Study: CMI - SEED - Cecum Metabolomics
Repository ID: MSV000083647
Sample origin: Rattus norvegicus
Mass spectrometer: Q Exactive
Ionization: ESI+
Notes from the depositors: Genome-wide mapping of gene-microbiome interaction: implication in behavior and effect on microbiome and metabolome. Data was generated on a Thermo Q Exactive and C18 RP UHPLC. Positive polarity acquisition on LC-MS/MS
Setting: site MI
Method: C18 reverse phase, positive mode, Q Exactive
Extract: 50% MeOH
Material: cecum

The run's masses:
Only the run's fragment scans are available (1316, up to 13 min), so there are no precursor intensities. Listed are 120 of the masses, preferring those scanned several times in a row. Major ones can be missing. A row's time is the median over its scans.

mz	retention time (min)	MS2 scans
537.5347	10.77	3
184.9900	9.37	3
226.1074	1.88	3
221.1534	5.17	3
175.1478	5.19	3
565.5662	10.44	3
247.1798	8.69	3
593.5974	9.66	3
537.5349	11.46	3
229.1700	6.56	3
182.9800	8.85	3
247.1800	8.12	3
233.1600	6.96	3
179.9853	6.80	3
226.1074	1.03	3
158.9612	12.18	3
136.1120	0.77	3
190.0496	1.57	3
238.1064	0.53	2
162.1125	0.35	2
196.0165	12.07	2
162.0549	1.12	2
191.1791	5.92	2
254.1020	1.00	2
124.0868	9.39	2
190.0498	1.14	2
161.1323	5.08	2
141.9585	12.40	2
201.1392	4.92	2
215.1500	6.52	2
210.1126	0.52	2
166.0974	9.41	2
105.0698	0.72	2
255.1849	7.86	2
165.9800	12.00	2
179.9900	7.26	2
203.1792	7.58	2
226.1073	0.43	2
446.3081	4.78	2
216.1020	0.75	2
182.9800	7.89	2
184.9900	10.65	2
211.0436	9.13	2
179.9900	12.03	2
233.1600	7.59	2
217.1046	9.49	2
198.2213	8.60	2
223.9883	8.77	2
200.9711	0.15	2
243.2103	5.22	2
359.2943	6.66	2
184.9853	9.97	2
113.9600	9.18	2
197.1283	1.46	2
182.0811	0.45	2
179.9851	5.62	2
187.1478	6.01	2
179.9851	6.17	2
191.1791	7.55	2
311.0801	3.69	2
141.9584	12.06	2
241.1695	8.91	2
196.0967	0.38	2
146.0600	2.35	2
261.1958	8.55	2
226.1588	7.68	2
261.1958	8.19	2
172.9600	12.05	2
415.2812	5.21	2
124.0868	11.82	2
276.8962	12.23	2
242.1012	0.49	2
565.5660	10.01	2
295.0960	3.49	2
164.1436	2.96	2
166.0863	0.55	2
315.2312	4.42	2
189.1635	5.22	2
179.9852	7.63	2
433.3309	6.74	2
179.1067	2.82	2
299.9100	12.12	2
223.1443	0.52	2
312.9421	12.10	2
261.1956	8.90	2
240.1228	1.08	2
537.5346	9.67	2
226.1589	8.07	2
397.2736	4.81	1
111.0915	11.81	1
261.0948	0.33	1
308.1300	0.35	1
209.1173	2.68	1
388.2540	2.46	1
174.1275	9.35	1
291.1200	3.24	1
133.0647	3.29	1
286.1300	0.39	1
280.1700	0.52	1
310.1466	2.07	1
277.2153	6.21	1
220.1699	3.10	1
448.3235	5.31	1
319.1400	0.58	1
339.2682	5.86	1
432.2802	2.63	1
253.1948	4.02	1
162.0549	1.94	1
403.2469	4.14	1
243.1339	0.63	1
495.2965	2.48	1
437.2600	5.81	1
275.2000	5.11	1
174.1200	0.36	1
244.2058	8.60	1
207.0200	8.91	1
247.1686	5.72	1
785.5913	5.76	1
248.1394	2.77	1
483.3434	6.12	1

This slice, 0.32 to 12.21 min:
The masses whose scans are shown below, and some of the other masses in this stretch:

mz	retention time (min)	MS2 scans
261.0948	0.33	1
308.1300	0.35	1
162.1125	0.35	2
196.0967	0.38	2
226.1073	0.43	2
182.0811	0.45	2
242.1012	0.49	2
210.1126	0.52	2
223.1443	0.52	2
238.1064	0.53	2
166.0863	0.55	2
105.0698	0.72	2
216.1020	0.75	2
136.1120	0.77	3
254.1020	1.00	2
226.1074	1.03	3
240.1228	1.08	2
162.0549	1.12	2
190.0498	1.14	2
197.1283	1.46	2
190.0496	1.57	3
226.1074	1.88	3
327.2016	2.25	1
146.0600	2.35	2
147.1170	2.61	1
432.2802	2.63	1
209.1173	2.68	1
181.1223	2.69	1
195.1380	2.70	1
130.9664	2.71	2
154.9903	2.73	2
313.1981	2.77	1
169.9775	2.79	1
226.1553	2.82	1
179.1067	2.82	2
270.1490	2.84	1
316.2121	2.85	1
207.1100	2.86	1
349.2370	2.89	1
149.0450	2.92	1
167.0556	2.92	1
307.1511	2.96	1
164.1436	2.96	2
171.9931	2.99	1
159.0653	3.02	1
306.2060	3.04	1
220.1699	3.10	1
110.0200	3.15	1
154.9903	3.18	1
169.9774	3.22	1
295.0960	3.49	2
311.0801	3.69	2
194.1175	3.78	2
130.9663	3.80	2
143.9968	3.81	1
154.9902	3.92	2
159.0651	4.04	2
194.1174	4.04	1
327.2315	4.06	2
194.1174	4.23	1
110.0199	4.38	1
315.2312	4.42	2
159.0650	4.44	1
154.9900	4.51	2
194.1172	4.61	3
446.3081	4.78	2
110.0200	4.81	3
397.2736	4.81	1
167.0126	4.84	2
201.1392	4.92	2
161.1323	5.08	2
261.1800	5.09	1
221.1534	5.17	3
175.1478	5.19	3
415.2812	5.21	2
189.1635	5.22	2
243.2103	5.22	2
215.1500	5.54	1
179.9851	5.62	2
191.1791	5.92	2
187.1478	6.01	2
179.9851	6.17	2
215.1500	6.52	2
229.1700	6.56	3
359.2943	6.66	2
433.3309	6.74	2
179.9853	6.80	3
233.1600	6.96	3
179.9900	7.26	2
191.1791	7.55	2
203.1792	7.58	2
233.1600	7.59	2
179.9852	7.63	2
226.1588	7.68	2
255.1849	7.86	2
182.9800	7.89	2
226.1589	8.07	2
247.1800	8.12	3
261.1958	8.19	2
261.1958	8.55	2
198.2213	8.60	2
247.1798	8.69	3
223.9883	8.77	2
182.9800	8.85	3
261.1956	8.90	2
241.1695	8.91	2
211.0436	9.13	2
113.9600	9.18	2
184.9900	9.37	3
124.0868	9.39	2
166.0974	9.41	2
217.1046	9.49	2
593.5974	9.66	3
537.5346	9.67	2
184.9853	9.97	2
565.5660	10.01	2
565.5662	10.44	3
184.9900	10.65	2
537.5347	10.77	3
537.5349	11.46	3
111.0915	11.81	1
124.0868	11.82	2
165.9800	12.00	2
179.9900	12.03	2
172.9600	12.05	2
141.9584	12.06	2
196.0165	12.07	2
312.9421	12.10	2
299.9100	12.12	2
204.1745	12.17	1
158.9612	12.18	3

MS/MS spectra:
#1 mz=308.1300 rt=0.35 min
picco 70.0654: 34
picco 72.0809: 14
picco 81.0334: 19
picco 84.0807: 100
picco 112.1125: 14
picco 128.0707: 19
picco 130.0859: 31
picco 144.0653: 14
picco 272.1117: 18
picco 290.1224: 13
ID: Low-mass fragments fit 144.0653 C6H10NO3+, 128.0707 C6H10NO2+, 112.1125 C7H14N+, 84.0807 C5H10N+, 81.0334 C5H5O+, 72.0809 C4H10N+, 70.0654 C4H8N+. Often a marker: 84.0807 (lysine or pipecolate immonium), 70.0654 (proline immonium); isomers are possible. Formula candidates: C16H22NO3S+ 0.11. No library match.

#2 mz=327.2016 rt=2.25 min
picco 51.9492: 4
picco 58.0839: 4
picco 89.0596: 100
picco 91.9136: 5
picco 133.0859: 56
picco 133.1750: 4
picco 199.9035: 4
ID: [M+H]+ of C14H30O8; best candidate, uncertain: heptaethylene glycol, OCCOCCOCCOCCOCCOCCOCCO. Likely class: Organooxygen compounds.
Peaks:
- 133.0859: C6H13O3+
- 89.0596: C4H9O2+
Ranked candidates for C14H30O8 [M+H]+:
- heptaethylene glycol, OCCOCCOCCOCCOCCOCCOCCO, p=0.64
- something else, p=0.36

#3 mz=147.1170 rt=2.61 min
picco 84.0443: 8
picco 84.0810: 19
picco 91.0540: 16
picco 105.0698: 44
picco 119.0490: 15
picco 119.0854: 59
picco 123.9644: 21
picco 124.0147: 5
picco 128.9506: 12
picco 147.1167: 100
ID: Mass differences fit C2H4 to 119.0854, C3H6 to 105.0698, C4H8 to 91.0540. Low-mass fragments fit 119.0854 C9H11+, 105.0698 C8H9+, 91.0540 C7H7+. Often a marker: 91.0540 (benzyl or tropylium); isomers are possible. No formula scored well. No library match.

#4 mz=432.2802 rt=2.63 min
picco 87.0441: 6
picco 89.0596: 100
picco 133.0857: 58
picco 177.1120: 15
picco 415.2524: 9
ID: Likely Nonaethylene glycol, OCCOCCOCCOCCOCCOCCOCCOCCOCCO (C18H38O10, [M+NH4]+). Likely class: Organooxygen compounds.
Peaks:
- 415.2524: C18H39O10+ (loss of NH3)
- 177.1120: C8H17O4+ (piece *CCOCCOCCOCCO)
- 133.0857: C6H13O3+ (piece *CCOCCOCCO)
- 89.0596: C4H9O2+ (piece *CCOCCO)
- 87.0441: C4H7O2+
Ranked candidates for C18H38O10 [M+NH4]+:
- Nonaethylene glycol, OCCOCCOCCOCCOCCOCCOCCOCCOCCO, p=0.88
- something else, p=0.12

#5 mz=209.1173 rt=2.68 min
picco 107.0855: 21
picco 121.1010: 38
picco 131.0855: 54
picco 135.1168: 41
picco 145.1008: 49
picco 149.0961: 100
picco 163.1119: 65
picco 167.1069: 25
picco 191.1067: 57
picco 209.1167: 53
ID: [M+H-H2O]+ of C12H18O4; a weak lead is 12-hydroxyjasmonic acid, O=C(O)CC1CCC(=O)C1CC=CCCO or something close to it.
Peaks:
- 209.1167: precursor
- 191.1067: C12H15O2+ (loss of H2O)
- 167.1069: C10H15O2+ (loss of C2H2O)
- 163.1119: C11H15O+ (loss of CH2O2)
- 149.0961: C10H13O+ (loss of C2H4O2)
- 145.1008: C11H13+ (loss of CH2O2 + H2O)
- 135.1168: C10H15+ (loss of C2H2O3)
- 131.0855: C10H11+ (loss of C2H6O3)
- 121.1010: C9H13+ (loss of C3H4O3)
- 107.0855: C8H11+
Ranked candidates for C12H18O4 [M+H-H2O]+:
- 12-hydroxyjasmonic acid, O=C(O)CC1CCC(=O)C1CC=CCCO, p=0.22
- 4'-hydroxyjasmonic acid, CC(O)C=CCC1C(=O)CCC1CC(=O)O, p=0.06
- something else, p=0.72

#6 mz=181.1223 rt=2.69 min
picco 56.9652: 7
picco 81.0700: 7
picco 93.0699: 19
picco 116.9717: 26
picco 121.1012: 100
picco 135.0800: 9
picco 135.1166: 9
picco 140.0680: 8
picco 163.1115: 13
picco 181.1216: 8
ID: C11H17O2+; most likely C11H16O2 as [M+H]+. No structure assigned.
Peaks:
- 181.1216: precursor
- 163.1115: C11H15O+ (loss of H2O)
- 135.1166: C10H15+ (loss of CH2O2)
- 135.0800: C9H11O+ (loss of C2H6O)
- 121.1012: C9H13+ (loss of C2H4O2)
- 93.0699: C7H9+ (loss of C4H8O2)
- 81.0700: C6H9+

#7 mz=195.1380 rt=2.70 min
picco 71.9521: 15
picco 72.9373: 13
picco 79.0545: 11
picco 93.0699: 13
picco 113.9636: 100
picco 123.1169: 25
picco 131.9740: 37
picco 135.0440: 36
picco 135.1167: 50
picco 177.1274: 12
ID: C12H19O2+; most likely C12H18O2 as [M+H]+. No structure assigned. Some main peaks are unassigned, so the spectrum may be mixed.

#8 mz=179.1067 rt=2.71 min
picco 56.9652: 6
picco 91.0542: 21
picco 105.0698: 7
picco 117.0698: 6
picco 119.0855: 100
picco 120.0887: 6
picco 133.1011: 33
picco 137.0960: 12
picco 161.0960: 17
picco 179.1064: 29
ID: C11H15O2+; most likely C11H14O2 as [M+H]+. No structure assigned.
Peaks:
- 179.1064: precursor
- 161.0960: C11H13O+ (loss of H2O)
- 137.0960: C9H13O+ (loss of C2H2O)
- 133.1011: C10H13+ (loss of CH2O2)
- 119.0855: C9H11+ (loss of C2H4O2)
- 117.0698: C9H9+ (loss of C2H6O2)
- 105.0698: C8H9+ (loss of C3H6O2)
- 91.0542: C7H7+ (loss of C4H8O2)

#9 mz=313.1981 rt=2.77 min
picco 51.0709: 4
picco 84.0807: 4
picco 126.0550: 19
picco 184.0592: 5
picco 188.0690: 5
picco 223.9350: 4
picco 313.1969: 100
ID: Low-mass fragments fit 84.0807 C5H10N+. Often a marker: 84.0807 (lysine or pipecolate immonium); isomers are possible. No formula scored well. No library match.

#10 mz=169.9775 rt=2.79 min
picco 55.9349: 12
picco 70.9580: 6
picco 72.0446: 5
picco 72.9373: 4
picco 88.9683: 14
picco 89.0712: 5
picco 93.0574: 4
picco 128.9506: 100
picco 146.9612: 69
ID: Reads as inorganic or metal-containing ion.

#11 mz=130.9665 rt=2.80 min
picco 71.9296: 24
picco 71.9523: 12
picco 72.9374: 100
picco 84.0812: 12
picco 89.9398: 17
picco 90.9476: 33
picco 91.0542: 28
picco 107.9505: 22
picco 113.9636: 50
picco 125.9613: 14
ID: Reads as inorganic or metal-containing ion.

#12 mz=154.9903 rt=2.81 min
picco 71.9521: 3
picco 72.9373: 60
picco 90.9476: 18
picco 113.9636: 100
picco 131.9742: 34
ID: Reads as inorganic or metal-containing ion.

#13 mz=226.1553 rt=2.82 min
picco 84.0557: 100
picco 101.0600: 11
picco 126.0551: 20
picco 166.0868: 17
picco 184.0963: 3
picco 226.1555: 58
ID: Low-mass fragments fit 166.0868 C9H12NO2+, 126.0551 C6H8NO2+, 101.0600 C5H9O2+, 84.0557 C3H6N3+. Formula candidates: C11H20N3O2+ 0.25. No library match.

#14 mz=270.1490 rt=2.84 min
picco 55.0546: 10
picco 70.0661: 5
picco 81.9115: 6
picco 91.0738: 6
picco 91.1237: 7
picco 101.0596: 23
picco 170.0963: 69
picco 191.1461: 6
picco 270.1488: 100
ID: C17H20NO2+; most likely C17H20NO2 as [M]+. No structure assigned.
Peaks:
- 270.1488: precursor
- 170.0963: C12H12N+
- 101.0596: C5H9O2+
- 55.0546: C4H7+
Ranked candidates for C17H20NO2 [M]+:
- O=C(O)CCCC[n+]1ccc(Cc2ccccc2)cc1 (in silico), p=0.09
- O=C(O)CCCC[n+]1cccc(Cc2ccccc2)c1 (in silico), p=0.08
- something else, p=0.83

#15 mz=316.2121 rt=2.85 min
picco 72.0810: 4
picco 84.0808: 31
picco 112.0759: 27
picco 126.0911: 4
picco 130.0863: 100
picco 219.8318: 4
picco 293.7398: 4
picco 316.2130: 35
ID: C16H30NO5+; most likely C16H29NO5 as [M+H]+. No structure assigned.
Peaks:
- 316.2130: precursor
- 130.0863: C6H12NO2+
- 112.0759: C6H10NO+
- 84.0808: C5H10N+

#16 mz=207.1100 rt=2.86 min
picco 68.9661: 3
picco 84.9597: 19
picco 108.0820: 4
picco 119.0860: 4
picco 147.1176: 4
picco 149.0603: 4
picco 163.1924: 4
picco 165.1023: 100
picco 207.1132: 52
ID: C11H15N2O2+; most likely C11H14N2O2 as [M+H]+. No structure assigned.
Peaks:
- 207.1132: precursor
- 165.1023: C9H13N2O+ (loss of C2H2O)
- 149.0603: C9H9O2+ (loss of C2H6N2)

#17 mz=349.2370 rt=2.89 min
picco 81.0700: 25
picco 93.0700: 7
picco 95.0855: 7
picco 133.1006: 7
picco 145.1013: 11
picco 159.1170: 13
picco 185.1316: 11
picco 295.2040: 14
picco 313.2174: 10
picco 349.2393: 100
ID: Low-mass fragments fit 159.1170 C12H15+, 145.1013 C11H13+, 133.1006 C10H13+, 95.0855 C7H11+, 93.0700 C7H9+, 81.0700 C6H9+. No formula scored well. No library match.

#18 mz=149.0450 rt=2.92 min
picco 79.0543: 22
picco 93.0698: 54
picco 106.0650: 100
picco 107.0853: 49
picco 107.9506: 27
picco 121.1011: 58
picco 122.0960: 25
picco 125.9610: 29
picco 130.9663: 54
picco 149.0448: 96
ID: Ion formula probably C6H5N4O+. Another ion of the same compound would help confirm this.

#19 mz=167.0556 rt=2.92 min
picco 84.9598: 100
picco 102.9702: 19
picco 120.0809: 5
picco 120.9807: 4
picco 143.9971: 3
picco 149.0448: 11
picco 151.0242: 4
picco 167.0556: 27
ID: Ion formula probably C6H7N4O2+. This scan alone may not settle the call. Some main peaks are unassigned, so the spectrum may be mixed.

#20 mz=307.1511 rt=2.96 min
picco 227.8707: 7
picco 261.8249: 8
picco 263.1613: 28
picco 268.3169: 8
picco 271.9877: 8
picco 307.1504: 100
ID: Ion formula probably C15H24NaO5+.

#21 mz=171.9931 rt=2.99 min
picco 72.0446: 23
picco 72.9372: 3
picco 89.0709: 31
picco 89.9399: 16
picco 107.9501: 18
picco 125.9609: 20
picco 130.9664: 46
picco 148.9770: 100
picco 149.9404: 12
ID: Reads as inorganic or metal-containing ion.

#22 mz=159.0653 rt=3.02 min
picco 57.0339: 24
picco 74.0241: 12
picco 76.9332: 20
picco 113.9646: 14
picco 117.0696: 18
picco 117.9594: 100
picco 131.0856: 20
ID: Reads as inorganic or metal-containing ion. This scan alone may not settle the call.

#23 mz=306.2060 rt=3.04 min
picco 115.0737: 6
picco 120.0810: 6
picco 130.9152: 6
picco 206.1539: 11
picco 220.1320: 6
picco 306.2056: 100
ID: C18H28NO3+; most likely C18H27NO3 as [M+H]+. No structure assigned.
Peaks:
- 306.2056: precursor
- 220.1320: C13H18NO2+ (loss of C5H10O)
- 206.1539: C13H20NO+
- 120.0810: C8H10N+
Ranked candidates for C18H27NO3 [M+H]+:
- CC(C)(C)OC(=O)NC(Cc1ccccc1)C(=O)C(C)(C)C, p=0.07
- Phe-C9:0, CCCCCCCCC(=O)NC(Cc1ccccc1)C(=O)O, p=0.05
- N-(7-methyl)octanoyl phenylalanine, CC(C)CCCCCC(=O)NC(Cc1ccccc1)C(=O)O, p=0.04
- something else, p=0.84

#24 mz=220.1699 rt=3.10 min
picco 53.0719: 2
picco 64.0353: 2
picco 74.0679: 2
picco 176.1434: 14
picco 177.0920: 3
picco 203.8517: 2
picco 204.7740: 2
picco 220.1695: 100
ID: Ion formula probably C14H22NO+. This scan alone may not settle the call.
Peaks:
- 220.1695: precursor
- 176.1434: C12H18N+ (loss of C2H4O)

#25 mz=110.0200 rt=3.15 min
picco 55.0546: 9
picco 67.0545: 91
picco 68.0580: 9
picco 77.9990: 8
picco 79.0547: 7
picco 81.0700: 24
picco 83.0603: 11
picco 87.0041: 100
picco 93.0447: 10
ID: Reads as inorganic or metal-containing ion. This scan alone may not settle the call.

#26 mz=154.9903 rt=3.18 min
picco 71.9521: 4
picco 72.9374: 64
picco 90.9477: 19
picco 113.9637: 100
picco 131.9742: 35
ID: Reads as inorganic or metal-containing ion.

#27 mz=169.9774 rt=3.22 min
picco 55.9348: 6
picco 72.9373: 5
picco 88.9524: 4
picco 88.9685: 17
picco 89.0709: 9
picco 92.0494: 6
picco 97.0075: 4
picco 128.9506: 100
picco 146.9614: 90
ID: Reads as inorganic or metal-containing ion.

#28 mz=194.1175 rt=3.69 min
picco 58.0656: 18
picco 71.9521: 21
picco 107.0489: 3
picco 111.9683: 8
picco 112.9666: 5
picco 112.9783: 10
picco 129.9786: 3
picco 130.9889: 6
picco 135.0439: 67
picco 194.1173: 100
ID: C11H16NO2+; most likely C11H16NO2 as [M]+. No structure assigned.
Peaks:
- 194.1173: precursor
- 135.0439: C8H7O2+ (loss of C3H9N)
- 107.0489: C7H7O+ (loss of C4H9NO)
- 58.0656: C3H8N+
Ranked candidates for C11H16NO2 [M]+:
- (4-carboxyphenyl)methyl-trimethylazanium, C[N+](C)(C)Cc1ccc(C(=O)O)cc1, p=0.48
- (3-carboxyphenyl)methyl-trimethylazanium, C[N+](C)(C)Cc1cccc(C(=O)O)c1, p=0.03
- something else, p=0.49

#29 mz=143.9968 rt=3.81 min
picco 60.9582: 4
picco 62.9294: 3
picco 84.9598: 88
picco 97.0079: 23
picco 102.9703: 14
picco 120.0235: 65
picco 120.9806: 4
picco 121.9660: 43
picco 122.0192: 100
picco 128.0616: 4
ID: Reads as inorganic or metal-containing ion. This scan alone may not settle the call.

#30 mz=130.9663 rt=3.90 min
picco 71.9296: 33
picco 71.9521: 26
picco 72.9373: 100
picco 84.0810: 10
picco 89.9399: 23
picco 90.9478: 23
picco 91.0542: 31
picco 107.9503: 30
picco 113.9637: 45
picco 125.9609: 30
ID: Reads as inorganic or metal-containing ion.

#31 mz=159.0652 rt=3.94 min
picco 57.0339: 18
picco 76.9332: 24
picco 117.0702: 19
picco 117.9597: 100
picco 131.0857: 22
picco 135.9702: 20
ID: Ion formula probably C7H11O4+. This scan alone may not settle the call.

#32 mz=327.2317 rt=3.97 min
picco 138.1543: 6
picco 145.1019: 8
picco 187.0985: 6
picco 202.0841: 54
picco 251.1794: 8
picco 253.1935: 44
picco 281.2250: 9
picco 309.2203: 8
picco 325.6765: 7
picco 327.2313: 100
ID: The ion is C22H31O2+.

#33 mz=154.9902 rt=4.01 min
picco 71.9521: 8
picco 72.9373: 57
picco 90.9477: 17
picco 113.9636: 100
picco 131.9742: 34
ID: Reads as inorganic or metal-containing ion.

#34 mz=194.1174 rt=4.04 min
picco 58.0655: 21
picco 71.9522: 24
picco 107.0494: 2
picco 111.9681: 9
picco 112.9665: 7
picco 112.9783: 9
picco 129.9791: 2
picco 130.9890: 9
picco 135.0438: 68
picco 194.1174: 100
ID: C11H16NO2+; most likely C11H16NO2 as [M]+. No structure assigned.
Peaks:
- 194.1174: precursor
- 135.0438: C8H7O2+ (loss of C3H9N)
- 58.0655: C3H8N+
Ranked candidates for C11H16NO2 [M]+:
- (4-carboxyphenyl)methyl-trimethylazanium, C[N+](C)(C)Cc1ccc(C(=O)O)cc1, p=0.48
- (3-carboxyphenyl)methyl-trimethylazanium, C[N+](C)(C)Cc1cccc(C(=O)O)c1, p=0.03
- something else, p=0.49

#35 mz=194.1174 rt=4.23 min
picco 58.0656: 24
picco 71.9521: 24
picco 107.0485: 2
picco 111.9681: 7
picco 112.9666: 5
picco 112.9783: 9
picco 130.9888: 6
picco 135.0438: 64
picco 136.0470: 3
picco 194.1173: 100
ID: C11H16NO2+; most likely C11H16NO2 as [M]+. No structure assigned.
Peaks:
- 194.1173: precursor
- 135.0438: C8H7O2+ (loss of C3H9N)
- 58.0656: C3H8N+
Ranked candidates for C11H16NO2 [M]+:
- (4-carboxyphenyl)methyl-trimethylazanium, C[N+](C)(C)Cc1ccc(C(=O)O)cc1, p=0.48
- (3-carboxyphenyl)methyl-trimethylazanium, C[N+](C)(C)Cc1cccc(C(=O)O)c1, p=0.03
- something else, p=0.49

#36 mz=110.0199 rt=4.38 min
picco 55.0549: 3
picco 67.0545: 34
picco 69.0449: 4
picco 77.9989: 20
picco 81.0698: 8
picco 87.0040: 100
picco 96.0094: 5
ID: No formula scored well. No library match.

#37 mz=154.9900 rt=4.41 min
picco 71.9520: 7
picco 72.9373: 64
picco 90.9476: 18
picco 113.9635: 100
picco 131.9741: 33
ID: Reads as inorganic or metal-containing ion.

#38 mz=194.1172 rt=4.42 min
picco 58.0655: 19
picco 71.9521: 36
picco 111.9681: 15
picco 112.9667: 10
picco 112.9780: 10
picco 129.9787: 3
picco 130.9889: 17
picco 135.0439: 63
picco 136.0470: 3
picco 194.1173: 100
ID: C11H16NO2+; most likely C11H16NO2 as [M]+. No structure assigned.

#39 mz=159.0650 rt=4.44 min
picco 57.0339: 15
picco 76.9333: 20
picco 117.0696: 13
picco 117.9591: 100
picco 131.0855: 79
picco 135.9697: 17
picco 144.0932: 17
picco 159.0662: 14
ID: Reads as inorganic or metal-containing ion. This scan alone may not settle the call.

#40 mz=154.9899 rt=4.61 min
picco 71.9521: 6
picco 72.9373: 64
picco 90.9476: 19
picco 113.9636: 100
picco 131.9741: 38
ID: Reads as inorganic or metal-containing ion.

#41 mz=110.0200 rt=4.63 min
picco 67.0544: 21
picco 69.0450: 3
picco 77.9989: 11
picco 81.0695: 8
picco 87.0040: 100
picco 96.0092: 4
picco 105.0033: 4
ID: No formula scored well. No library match.

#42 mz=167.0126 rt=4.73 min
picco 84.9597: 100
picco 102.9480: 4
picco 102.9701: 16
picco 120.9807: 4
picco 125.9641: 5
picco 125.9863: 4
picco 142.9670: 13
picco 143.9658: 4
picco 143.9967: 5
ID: Reads as inorganic or metal-containing ion.

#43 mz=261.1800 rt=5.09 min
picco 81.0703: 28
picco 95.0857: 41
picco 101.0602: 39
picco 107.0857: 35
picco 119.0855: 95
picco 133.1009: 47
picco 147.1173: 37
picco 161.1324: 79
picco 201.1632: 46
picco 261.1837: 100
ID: Low-mass fragments fit 101.0602 C5H9O2+, 95.0857 C7H11+, 81.0703 C6H9+. Formula candidates: C12H25N2O4+ 0.23. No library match.

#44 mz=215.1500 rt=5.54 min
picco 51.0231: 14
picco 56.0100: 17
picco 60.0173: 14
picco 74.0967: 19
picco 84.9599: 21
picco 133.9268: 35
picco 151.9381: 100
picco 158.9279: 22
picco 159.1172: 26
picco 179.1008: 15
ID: Low-mass fragments fit 74.0967 C4H12N+. No formula scored well. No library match.

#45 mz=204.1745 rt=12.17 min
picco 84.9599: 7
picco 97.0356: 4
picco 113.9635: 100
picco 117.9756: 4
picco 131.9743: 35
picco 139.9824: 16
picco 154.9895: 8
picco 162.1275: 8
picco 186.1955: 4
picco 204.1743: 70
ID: Ion formula probably C14H22N+. The call may need more than this one scan. Some main peaks are unassigned, so the spectrum may be mixed.

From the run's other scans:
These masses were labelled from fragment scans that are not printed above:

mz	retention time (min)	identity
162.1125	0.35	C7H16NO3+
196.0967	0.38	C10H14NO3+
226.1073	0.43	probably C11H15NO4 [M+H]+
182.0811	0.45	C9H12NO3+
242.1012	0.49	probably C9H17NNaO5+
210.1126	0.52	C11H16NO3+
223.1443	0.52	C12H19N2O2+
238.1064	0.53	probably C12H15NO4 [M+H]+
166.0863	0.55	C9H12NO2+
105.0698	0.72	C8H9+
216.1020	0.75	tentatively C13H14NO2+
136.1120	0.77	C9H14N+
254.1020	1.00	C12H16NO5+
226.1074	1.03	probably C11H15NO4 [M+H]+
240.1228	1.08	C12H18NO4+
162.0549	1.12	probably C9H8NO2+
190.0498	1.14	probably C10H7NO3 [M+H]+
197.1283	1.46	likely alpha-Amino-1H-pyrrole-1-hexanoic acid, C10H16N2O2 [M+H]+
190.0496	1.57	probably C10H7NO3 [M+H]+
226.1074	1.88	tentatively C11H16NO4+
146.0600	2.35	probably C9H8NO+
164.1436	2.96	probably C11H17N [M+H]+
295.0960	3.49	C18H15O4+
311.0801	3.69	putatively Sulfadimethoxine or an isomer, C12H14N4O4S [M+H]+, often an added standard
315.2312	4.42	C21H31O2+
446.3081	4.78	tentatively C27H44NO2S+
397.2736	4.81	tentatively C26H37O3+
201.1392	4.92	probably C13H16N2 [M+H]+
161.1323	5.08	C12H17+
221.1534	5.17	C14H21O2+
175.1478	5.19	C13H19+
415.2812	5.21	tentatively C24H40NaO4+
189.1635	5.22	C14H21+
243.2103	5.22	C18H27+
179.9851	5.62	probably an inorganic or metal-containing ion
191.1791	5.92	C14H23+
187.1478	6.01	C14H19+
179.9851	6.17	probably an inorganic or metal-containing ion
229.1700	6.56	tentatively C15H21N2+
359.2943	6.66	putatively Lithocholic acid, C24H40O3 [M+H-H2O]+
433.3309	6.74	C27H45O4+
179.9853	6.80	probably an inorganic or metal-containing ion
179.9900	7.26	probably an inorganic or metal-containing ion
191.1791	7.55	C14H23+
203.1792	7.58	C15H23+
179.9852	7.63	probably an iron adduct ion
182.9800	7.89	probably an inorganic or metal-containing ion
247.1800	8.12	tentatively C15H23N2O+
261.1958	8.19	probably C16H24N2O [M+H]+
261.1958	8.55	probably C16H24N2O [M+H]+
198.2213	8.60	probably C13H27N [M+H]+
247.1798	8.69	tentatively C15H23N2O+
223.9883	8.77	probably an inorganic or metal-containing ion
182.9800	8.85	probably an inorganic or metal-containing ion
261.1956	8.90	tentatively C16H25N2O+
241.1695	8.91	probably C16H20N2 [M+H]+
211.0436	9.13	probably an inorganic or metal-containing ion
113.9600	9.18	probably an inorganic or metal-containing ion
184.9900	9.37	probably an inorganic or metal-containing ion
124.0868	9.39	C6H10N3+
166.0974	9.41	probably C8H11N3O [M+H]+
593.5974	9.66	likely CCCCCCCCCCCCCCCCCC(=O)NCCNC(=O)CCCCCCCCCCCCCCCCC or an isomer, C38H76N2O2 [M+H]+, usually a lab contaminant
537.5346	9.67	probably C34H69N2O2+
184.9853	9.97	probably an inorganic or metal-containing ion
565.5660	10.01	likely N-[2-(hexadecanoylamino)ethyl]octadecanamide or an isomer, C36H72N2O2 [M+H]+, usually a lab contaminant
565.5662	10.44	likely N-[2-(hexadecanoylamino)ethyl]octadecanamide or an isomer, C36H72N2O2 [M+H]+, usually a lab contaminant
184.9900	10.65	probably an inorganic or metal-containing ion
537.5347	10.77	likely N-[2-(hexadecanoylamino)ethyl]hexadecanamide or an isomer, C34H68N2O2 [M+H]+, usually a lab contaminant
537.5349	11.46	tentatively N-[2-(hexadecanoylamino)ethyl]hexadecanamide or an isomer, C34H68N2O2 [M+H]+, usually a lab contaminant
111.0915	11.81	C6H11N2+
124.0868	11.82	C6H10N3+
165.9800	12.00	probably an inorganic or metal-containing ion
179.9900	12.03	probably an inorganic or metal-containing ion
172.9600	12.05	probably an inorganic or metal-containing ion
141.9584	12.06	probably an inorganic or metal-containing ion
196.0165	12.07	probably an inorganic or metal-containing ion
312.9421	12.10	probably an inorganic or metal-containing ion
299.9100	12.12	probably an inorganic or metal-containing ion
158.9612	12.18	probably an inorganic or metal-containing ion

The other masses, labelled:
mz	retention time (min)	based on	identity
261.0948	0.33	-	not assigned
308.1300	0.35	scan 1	not assigned
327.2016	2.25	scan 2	tentatively heptaethylene glycol, C14H30O8 [M+H]+, usually a lab contaminant
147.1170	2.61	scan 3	not assigned
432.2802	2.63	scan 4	likely Nonaethylene glycol, C18H38O10 [M+NH4]+, usually a lab contaminant
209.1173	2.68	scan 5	tentatively 12-hydroxyjasmonic acid or an isomer, C12H18O4 [M+H-H2O]+
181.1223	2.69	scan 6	probably C11H16O2 [M+H]+
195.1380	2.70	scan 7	probably C12H18O2 [M+H]+ (the spectrum may be mixed)
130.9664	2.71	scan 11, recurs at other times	probably an inorganic or metal-containing ion (perhaps background, or a peak's tail)
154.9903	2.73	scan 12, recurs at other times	probably an inorganic or metal-containing ion (perhaps background, or a peak's tail)
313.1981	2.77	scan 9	not assigned
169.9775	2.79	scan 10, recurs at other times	probably an inorganic or metal-containing ion (perhaps background, or a peak's tail)
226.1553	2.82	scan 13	not assigned
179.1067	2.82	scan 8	probably C11H14O2 [M+H]+
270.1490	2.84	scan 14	probably C17H20NO2 [M]+
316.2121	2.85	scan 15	probably C16H29NO5 [M+H]+
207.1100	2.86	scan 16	probably C11H14N2O2 [M+H]+
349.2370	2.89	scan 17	not assigned
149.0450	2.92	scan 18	tentatively C6H5N4O+
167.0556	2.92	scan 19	tentatively C6H7N4O2+ (the spectrum may be mixed)
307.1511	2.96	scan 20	tentatively C15H24NaO5+
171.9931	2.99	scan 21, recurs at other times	probably an inorganic or metal-containing ion (perhaps background, or a peak's tail)
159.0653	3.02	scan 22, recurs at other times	probably an inorganic or metal-containing ion (perhaps background, or a peak's tail)
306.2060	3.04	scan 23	probably C18H27NO3 [M+H]+
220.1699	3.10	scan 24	tentatively C14H22NO+
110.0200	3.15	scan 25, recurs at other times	probably an inorganic or metal-containing ion (perhaps background, or a peak's tail)
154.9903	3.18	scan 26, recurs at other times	probably an inorganic or metal-containing ion (perhaps background, or a peak's tail)
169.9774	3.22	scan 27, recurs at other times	probably an inorganic or metal-containing ion (perhaps background, or a peak's tail)
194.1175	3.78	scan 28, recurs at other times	probably C11H16NO2 [M]+ (perhaps background, or a peak's tail)
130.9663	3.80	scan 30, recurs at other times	probably an inorganic or metal-containing ion (perhaps background, or a peak's tail)
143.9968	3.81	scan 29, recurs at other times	probably an inorganic or metal-containing ion (perhaps background, or a peak's tail)
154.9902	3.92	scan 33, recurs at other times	probably an inorganic or metal-containing ion (perhaps background, or a peak's tail)
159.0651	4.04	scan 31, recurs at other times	tentatively C7H11O4+ (perhaps background, or a peak's tail)
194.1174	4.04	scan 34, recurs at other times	probably C11H16NO2 [M]+ (perhaps background, or a peak's tail)
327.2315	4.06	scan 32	probably C22H31O2+
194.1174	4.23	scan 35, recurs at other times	probably C11H16NO2 [M]+ (perhaps background, or a peak's tail)
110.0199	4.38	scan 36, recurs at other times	not assigned (perhaps background, or a peak's tail)
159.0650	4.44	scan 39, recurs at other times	probably an inorganic or metal-containing ion (perhaps background, or a peak's tail)
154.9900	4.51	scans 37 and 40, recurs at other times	probably an inorganic or metal-containing ion (perhaps background, or a peak's tail)
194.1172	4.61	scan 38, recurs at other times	probably C11H16NO2 [M]+ (perhaps background, or a peak's tail)
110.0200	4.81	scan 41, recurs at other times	not assigned (perhaps background, or a peak's tail)
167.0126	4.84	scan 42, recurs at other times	probably an inorganic or metal-containing ion (perhaps background, or a peak's tail)
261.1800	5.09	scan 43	not assigned
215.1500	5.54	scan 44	not assigned
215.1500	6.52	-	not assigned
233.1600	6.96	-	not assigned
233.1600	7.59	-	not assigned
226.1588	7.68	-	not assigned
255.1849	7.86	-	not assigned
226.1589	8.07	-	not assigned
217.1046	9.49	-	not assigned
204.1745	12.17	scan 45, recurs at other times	tentatively C14H22N+ (the spectrum may be mixed) (perhaps background, or a peak's tail)